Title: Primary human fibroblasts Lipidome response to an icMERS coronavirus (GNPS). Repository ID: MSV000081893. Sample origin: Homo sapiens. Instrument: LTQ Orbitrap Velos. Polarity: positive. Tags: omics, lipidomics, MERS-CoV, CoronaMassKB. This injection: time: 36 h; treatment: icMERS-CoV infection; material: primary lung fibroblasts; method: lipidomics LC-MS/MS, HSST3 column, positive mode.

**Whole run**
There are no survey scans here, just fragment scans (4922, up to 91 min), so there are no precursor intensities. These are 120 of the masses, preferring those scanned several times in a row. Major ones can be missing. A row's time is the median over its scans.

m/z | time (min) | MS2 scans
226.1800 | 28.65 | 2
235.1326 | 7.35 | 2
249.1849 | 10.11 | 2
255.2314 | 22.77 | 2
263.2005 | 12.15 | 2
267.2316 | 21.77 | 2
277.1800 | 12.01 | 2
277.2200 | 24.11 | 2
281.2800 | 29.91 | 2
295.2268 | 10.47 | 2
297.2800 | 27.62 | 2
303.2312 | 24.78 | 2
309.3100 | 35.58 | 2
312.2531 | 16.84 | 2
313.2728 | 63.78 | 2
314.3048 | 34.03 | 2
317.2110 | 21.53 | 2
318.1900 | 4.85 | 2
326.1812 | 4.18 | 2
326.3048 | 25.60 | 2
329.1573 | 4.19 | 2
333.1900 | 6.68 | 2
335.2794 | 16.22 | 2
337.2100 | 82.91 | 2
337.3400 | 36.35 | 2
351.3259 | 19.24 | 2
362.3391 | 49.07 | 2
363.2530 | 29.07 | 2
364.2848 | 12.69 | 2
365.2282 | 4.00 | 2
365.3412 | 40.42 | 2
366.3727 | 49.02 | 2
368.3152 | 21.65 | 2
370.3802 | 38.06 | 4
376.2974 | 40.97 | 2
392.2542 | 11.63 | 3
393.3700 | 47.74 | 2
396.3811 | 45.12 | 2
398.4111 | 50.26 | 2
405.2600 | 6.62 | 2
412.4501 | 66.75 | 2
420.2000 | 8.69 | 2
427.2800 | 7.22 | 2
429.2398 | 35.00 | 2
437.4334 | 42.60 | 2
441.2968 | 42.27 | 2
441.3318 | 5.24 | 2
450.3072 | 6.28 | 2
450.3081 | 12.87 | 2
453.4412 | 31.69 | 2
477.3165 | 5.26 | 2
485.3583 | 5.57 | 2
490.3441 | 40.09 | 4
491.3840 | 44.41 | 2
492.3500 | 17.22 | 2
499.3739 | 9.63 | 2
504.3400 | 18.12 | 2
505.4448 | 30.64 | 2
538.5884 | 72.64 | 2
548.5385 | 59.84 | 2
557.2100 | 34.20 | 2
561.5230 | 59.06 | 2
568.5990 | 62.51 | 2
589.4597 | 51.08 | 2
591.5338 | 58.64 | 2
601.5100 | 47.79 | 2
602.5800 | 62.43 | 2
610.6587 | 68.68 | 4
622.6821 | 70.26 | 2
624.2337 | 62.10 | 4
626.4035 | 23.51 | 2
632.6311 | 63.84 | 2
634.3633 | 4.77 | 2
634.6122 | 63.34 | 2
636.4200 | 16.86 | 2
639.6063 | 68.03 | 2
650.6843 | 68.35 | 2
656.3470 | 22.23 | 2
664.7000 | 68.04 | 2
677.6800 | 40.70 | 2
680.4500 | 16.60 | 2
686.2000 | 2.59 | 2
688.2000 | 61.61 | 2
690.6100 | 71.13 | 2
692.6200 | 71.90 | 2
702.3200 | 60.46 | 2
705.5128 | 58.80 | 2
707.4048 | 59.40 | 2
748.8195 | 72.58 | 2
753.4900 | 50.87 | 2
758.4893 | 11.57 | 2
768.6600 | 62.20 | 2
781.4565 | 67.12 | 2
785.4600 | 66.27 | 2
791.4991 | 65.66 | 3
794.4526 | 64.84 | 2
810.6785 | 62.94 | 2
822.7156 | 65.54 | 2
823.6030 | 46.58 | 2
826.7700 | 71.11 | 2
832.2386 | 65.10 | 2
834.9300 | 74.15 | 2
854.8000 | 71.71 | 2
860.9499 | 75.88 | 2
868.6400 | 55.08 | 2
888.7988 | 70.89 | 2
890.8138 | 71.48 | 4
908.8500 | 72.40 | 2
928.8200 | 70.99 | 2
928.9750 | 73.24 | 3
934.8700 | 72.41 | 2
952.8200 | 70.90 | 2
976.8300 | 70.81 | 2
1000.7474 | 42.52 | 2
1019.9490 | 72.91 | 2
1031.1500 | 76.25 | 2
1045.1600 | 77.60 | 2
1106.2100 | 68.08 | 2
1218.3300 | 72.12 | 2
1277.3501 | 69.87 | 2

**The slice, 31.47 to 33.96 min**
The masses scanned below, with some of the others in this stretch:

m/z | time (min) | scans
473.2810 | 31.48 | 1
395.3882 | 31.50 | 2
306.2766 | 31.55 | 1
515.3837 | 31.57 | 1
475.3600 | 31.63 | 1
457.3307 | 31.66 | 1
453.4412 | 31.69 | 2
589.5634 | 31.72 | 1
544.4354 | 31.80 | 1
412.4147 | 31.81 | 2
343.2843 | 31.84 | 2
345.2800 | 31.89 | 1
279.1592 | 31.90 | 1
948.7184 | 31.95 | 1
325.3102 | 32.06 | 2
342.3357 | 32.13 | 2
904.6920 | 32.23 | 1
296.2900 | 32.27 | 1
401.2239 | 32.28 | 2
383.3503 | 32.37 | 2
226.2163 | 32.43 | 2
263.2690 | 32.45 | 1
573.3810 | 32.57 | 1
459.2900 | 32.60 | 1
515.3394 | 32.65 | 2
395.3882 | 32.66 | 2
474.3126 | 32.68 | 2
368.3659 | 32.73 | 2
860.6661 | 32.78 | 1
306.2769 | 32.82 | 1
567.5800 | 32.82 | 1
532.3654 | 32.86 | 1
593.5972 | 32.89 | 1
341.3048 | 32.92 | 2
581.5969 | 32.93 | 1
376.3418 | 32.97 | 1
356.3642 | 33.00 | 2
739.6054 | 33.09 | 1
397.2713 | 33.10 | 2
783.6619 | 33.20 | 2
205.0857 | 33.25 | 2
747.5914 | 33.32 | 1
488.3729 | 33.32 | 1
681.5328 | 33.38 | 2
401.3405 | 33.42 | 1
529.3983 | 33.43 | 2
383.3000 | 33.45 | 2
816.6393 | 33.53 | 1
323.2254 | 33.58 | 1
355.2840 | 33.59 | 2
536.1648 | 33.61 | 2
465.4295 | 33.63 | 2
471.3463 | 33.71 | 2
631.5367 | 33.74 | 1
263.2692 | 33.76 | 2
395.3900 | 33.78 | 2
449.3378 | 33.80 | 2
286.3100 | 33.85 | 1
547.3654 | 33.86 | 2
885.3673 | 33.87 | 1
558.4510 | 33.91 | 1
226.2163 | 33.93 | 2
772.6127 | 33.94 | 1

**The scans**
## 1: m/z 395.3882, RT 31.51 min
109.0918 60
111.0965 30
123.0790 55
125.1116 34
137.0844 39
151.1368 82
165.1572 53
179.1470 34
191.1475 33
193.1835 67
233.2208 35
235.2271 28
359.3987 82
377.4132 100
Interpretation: Composition C26H51O2+; not identified further. A better scan would help confirm this. Much of the strong signal is not assigned to this ion.

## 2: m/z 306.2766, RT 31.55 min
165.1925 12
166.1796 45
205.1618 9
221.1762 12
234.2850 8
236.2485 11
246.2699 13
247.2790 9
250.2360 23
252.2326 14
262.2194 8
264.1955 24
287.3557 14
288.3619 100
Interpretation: Tentative composition C18H37NNaO+. Another ion of the same compound would help confirm this.

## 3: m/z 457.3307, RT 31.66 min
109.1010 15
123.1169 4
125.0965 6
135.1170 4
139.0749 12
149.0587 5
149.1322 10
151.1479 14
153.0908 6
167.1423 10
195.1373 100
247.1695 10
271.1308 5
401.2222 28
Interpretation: Formula candidates: C29H45O4+, score 0.54. Under C29H45O4+: fragment formulas: 271.1308 C17H19O3+, 247.1695 C16H23O2+, 195.1373 C12H19O2+, 167.1423 C11H19O+, 153.0908 C9H13O2+, 151.1479 C11H19+, 149.1322 C11H17+, 149.0587 C9H9O2+, 139.0749 C8H11O2+, 135.1170 C10H15+, 125.0965 C8H13O+, 123.1169 C9H15+, 109.1010 C8H13+.

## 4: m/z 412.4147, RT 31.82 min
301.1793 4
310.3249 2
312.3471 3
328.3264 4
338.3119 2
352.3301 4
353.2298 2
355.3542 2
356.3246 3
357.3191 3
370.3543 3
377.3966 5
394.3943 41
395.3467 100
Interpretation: Tentative composition C26H54NO2+. A better scan would help confirm this. Much of the strong signal is not assigned to this ion.

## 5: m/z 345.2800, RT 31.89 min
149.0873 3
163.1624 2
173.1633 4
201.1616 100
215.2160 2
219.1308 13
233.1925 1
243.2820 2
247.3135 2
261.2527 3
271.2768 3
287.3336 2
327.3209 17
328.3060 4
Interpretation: Tentative composition C23H37O2+. A better scan would help confirm this.

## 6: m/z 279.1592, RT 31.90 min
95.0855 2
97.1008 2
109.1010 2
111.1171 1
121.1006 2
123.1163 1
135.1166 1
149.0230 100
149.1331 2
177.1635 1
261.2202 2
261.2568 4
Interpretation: Tentatively Dibutyl phthalate, CCCCOC(=O)c1ccccc1C(=O)OCCCC or a related isomer (C16H22O4, [M+H]+). Likely class: Benzene and substituted derivatives.
Peak formulas, by exact mass: m/z 149.0230 C8H5O3+ loss of C8H18O

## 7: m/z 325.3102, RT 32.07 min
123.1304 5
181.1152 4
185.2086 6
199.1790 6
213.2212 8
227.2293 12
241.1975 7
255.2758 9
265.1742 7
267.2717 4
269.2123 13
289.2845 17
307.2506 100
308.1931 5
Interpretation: Composition C21H41O2+; not identified further. A better scan would help confirm this. Much of the strong signal is not assigned to this ion.

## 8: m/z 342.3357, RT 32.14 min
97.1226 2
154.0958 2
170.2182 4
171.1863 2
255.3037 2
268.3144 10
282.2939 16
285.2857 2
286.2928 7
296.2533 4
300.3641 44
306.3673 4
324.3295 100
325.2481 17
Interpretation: Tentative composition C21H44NO2+.

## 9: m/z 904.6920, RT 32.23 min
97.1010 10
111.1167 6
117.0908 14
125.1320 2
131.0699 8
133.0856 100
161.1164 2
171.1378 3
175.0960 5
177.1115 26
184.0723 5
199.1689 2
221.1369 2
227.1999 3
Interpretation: Tentatively CCCCCCCCCCCCCCCCCCOCCOCCOCCOCCOCCOCCOCCOCCOCCOCCOCCOCCOCCOCCO or a related isomer (C46H94O15, [M+NH4]+).
Candidates for C46H94O15 [M+NH4]+, with the chance of each: CCCCCCCCCCCCCCCCCCOCCOCCOCCOCCOCCOCCOCCOCCOCCOCCOCCOCCOCCOCCO 36% | none of these 64%
Peak formulas, by exact mass: m/z 97.1010 C7H13+ | m/z 111.1167 C8H15+ | m/z 117.0908 C6H13O2+ | m/z 131.0699 C6H11O3+ | m/z 133.0856 C6H13O3+ | m/z 175.0960 C8H15O4+ | m/z 177.1115 C8H17O4+

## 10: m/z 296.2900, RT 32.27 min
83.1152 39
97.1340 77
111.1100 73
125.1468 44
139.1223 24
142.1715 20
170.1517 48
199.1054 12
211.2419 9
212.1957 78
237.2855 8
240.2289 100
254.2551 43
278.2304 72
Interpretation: Mass differences fit C4H8 to 240.2289.

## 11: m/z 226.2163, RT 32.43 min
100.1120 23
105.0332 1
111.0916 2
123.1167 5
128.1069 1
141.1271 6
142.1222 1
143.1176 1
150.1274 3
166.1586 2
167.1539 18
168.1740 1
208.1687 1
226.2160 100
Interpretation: Tentative composition C14H28NO+. A better scan would help confirm this.
Peak formulas, by exact mass: m/z 100.1120 C6H14N+ loss of C8H14O | m/z 123.1167 C9H15+ loss of C5H13NO | m/z 128.1069 C7H14NO+ loss of C7H14 | m/z 141.1271 C9H17O+ loss of C5H11N | m/z 142.1222 C8H16NO+ loss of C6H12 | m/z 166.1586 C11H20N+ loss of C3H8O | m/z 168.1740 C11H22N+ loss of C3H6O | m/z 226.2160 C14H28NO+ (precursor)

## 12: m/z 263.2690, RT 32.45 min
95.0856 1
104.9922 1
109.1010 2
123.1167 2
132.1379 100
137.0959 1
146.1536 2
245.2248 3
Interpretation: Tentative composition C14H35N2O2+.
Peak formulas, by exact mass: m/z 132.1379 C7H18NO+ loss of C7H17NO

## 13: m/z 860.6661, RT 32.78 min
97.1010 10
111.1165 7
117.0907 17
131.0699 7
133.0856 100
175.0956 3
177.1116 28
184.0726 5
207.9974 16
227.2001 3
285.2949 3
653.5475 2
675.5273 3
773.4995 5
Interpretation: Tentatively CCCCCCCCCCCCCCCCCCOCCOCCOCCOCCOCCOCCOCCOCCOCCOCCOCCOCCOCCO or a related isomer (C44H90O14, [M+NH4]+). Likely class: Organooxygen compounds.
Candidates for C44H90O14 [M+NH4]+, with the chance of each: CCCCCCCCCCCCCCCCCCOCCOCCOCCOCCOCCOCCOCCOCCOCCOCCOCCOCCOCCO 33% | none of these 67%
Peak formulas, by exact mass: m/z 97.1010 C7H13+ | m/z 111.1165 C8H15+ | m/z 117.0907 C6H13O2+ | m/z 131.0699 C6H11O3+ | m/z 133.0856 C6H13O3+ | m/z 177.1116 C8H17O4+

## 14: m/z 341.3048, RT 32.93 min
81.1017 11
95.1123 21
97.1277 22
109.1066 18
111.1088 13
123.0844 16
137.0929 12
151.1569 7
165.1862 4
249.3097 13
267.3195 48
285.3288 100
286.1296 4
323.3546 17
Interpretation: Tentative composition C21H41O3+. A better scan would help confirm this. Much of the strong signal is not assigned to this ion.

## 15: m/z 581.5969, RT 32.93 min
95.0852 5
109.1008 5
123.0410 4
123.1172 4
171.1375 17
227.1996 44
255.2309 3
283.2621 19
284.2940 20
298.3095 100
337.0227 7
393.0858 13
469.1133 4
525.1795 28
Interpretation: Fragments with one fitting formula: 95.0852 C7H11+. Formula candidates: C37H77N2O2+, score 0.23.

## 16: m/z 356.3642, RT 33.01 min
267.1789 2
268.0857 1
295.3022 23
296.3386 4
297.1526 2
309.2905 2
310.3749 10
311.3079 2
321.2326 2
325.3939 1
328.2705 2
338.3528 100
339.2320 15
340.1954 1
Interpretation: Mass differences fit H2O to 338.3528. Formula candidates: C21H46N3O+, score 0.09.

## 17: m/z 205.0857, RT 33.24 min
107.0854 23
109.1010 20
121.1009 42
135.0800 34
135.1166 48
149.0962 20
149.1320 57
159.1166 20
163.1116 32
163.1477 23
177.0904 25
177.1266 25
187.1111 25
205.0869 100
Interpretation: Composition C12H13O3+; not identified further.

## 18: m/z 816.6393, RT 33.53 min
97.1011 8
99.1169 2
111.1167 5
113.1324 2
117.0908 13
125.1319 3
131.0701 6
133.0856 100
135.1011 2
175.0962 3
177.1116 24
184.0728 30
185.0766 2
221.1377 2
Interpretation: Tentatively CCCCCCCCCCCCCCCCCCOCCOCCOCCOCCOCCOCCOCCOCCOCCOCCOCCOCCO or a related isomer (C42H86O13, [M+NH4]+). Likely class: Organooxygen compounds.
Candidates for C42H86O13 [M+NH4]+, with the chance of each: CCCCCCCCCCCCCCCCCCOCCOCCOCCOCCOCCOCCOCCOCCOCCOCCOCCOCCO 31% | none of these 69%
Peak formulas, by exact mass: m/z 97.1011 C7H13+ | m/z 111.1167 C8H15+ | m/z 117.0908 C6H13O2+ | m/z 131.0701 C6H11O3+ | m/z 133.0856 C6H13O3+ | m/z 177.1116 C8H17O4+

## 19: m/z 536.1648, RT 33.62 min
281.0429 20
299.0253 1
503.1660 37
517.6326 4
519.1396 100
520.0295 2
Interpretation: Likely siloxane background ion. A better scan would help confirm this.

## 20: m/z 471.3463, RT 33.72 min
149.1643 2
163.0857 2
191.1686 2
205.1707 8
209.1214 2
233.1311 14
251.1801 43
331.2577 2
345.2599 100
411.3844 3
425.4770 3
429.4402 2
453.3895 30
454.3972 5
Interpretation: Composition C30H47O4+; not identified further. A better scan would help confirm this. Much of the strong signal is not assigned to this ion.

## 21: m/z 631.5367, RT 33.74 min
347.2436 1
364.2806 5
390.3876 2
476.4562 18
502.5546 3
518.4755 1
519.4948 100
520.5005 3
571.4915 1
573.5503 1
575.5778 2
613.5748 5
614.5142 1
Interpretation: Likely inorganic or metal-containing ion. A better scan would help confirm this.

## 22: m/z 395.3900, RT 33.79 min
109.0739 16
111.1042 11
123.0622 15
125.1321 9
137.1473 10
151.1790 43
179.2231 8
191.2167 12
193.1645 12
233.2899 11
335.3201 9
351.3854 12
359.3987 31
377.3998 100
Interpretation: Composition C26H51O2+; not identified further. A better scan would help confirm this. Much of the strong signal is not assigned to this ion.

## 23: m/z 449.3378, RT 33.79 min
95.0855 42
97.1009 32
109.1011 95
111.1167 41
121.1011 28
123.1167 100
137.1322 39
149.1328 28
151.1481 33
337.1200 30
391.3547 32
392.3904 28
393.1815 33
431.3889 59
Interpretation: Fragments with one fitting formula: 151.1481 C11H19+, 149.1328 C11H17+, 137.1322 C10H17+, 123.1167 C9H15+, 121.1011 C9H13+, 111.1167 C8H15+, 109.1011 C8H13+, 97.1009 C7H13+, 95.0855 C7H11+.

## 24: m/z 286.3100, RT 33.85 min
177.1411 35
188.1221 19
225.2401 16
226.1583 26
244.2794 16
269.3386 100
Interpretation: Tentative composition C18H40NO+.

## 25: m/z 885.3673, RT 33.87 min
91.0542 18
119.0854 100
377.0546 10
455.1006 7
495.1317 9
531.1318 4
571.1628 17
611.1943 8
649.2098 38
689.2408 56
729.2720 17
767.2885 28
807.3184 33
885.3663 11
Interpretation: C53H59O8P2+; most likely C53H58O8P2 as [M+H]+. No structure assigned.
Candidates for C53H58O8P2 [M+H]+, with the chance of each: CC(C)(c1ccccc1)c1ccc(OP2(=O)OCC3(CO2)COP(=O)(Oc2ccc(C(C)(C)c4ccccc4)cc2C(C)(C)c2ccccc2)OC3)c(C(C)(C)c2ccccc2)c1 54% | none of these 46%
Peak formulas, by exact mass: m/z 91.0542 C7H7+ | m/z 119.0854 C9H11+ | m/z 729.2720 C41H47O8P2+ loss of C12H12 | m/z 807.3184 C47H53O8P2+ loss of C6H6 | m/z 885.3663 C53H59O8P2+ (precursor)

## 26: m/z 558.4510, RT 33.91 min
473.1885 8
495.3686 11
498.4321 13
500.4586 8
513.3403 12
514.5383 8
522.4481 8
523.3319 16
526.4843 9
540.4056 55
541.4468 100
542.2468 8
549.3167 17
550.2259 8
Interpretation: Tentative composition C35H60NO4+.
Peak formulas, by exact mass: m/z 498.4321 C33H56NO2+ loss of C2H4O2

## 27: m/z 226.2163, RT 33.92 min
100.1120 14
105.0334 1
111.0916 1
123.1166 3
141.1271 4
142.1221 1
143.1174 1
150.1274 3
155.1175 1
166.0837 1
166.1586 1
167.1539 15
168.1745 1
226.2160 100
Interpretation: Tentative composition C14H28NO+. A better scan would help confirm this.
Peak formulas, by exact mass: m/z 100.1120 C6H14N+ loss of C8H14O | m/z 123.1166 C9H15+ loss of C5H13NO | m/z 141.1271 C9H17O+ loss of C5H11N | m/z 142.1221 C8H16NO+ loss of C6H12 | m/z 166.1586 C11H20N+ loss of C3H8O | m/z 168.1745 C11H22N+ loss of C3H6O | m/z 226.2160 C14H28NO+ (precursor)

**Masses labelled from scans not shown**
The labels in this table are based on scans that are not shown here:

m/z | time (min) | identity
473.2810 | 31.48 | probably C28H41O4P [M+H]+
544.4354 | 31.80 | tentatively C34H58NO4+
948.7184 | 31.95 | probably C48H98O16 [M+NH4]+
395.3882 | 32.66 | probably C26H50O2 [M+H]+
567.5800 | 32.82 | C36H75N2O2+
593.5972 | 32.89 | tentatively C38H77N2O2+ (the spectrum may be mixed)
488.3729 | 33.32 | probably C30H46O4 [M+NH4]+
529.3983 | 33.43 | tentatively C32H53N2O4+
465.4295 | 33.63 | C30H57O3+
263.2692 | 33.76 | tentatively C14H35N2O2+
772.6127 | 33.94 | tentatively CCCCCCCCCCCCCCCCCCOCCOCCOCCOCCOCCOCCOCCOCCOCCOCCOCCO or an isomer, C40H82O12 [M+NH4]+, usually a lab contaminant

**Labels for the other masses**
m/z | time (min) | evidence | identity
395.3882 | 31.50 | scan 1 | probably C26H51O2+ (the spectrum may be mixed)
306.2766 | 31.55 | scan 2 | tentatively C18H37NNaO+
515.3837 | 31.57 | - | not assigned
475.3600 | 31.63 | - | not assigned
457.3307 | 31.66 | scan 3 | not assigned
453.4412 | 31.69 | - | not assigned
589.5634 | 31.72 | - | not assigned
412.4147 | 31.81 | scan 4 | tentatively C26H54NO2+ (the spectrum may be mixed)
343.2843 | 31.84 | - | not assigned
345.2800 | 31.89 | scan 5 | tentatively C23H37O2+
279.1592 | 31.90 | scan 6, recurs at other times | tentatively Dibutyl phthalate or an isomer, C16H22O4 [M+H]+, usually a lab contaminant (perhaps background, or a peak's tail)
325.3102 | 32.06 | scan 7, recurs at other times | probably C21H41O2+ (the spectrum may be mixed) (perhaps background, or a peak's tail)
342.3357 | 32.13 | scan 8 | tentatively C21H44NO2+
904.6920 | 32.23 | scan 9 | tentatively CCCCCCCCCCCCCCCCCCOCCOCCOCCOCCOCCOCCOCCOCCOCCOCCOCCOCCOCCOCCO or an isomer, C46H94O15 [M+NH4]+, usually a lab contaminant
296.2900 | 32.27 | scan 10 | not assigned
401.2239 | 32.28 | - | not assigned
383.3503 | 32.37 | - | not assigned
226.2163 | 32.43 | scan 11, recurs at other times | tentatively C14H28NO+ (perhaps background, or a peak's tail)
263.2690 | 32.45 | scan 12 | tentatively C14H35N2O2+
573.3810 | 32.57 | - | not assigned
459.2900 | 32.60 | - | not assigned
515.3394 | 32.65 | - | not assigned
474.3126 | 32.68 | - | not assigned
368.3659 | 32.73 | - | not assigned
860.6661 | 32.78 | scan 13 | tentatively CCCCCCCCCCCCCCCCCCOCCOCCOCCOCCOCCOCCOCCOCCOCCOCCOCCOCCOCCO or an isomer, C44H90O14 [M+NH4]+, usually a lab contaminant
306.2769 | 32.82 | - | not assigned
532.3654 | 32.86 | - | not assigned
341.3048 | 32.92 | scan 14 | tentatively C21H41O3+ (the spectrum may be mixed)
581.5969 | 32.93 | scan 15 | not assigned
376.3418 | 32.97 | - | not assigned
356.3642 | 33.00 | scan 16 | not assigned
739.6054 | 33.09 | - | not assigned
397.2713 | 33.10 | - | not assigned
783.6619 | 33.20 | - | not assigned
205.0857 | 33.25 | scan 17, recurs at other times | probably C12H13O3+ (perhaps background, or a peak's tail)
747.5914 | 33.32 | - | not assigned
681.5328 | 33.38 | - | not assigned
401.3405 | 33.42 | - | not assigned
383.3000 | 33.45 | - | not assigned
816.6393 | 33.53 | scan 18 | tentatively CCCCCCCCCCCCCCCCCCOCCOCCOCCOCCOCCOCCOCCOCCOCCOCCOCCOCCO or an isomer, C42H86O13 [M+NH4]+, usually a lab contaminant
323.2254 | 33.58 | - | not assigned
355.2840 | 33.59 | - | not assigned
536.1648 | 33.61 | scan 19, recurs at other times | probably a siloxane background ion (perhaps background, or a peak's tail)
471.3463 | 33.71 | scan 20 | probably C30H47O4+ (the spectrum may be mixed)
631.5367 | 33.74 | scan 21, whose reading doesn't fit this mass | not assigned
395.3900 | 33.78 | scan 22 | probably C26H51O2+ (the spectrum may be mixed)
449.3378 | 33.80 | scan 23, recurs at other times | not assigned (perhaps background, or a peak's tail)
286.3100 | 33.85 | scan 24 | tentatively C18H40NO+
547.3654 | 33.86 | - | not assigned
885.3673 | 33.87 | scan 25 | probably C53H58O8P2 [M+H]+
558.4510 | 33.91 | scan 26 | tentatively C35H60NO4+
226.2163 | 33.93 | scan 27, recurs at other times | tentatively C14H28NO+ (perhaps background, or a peak's tail)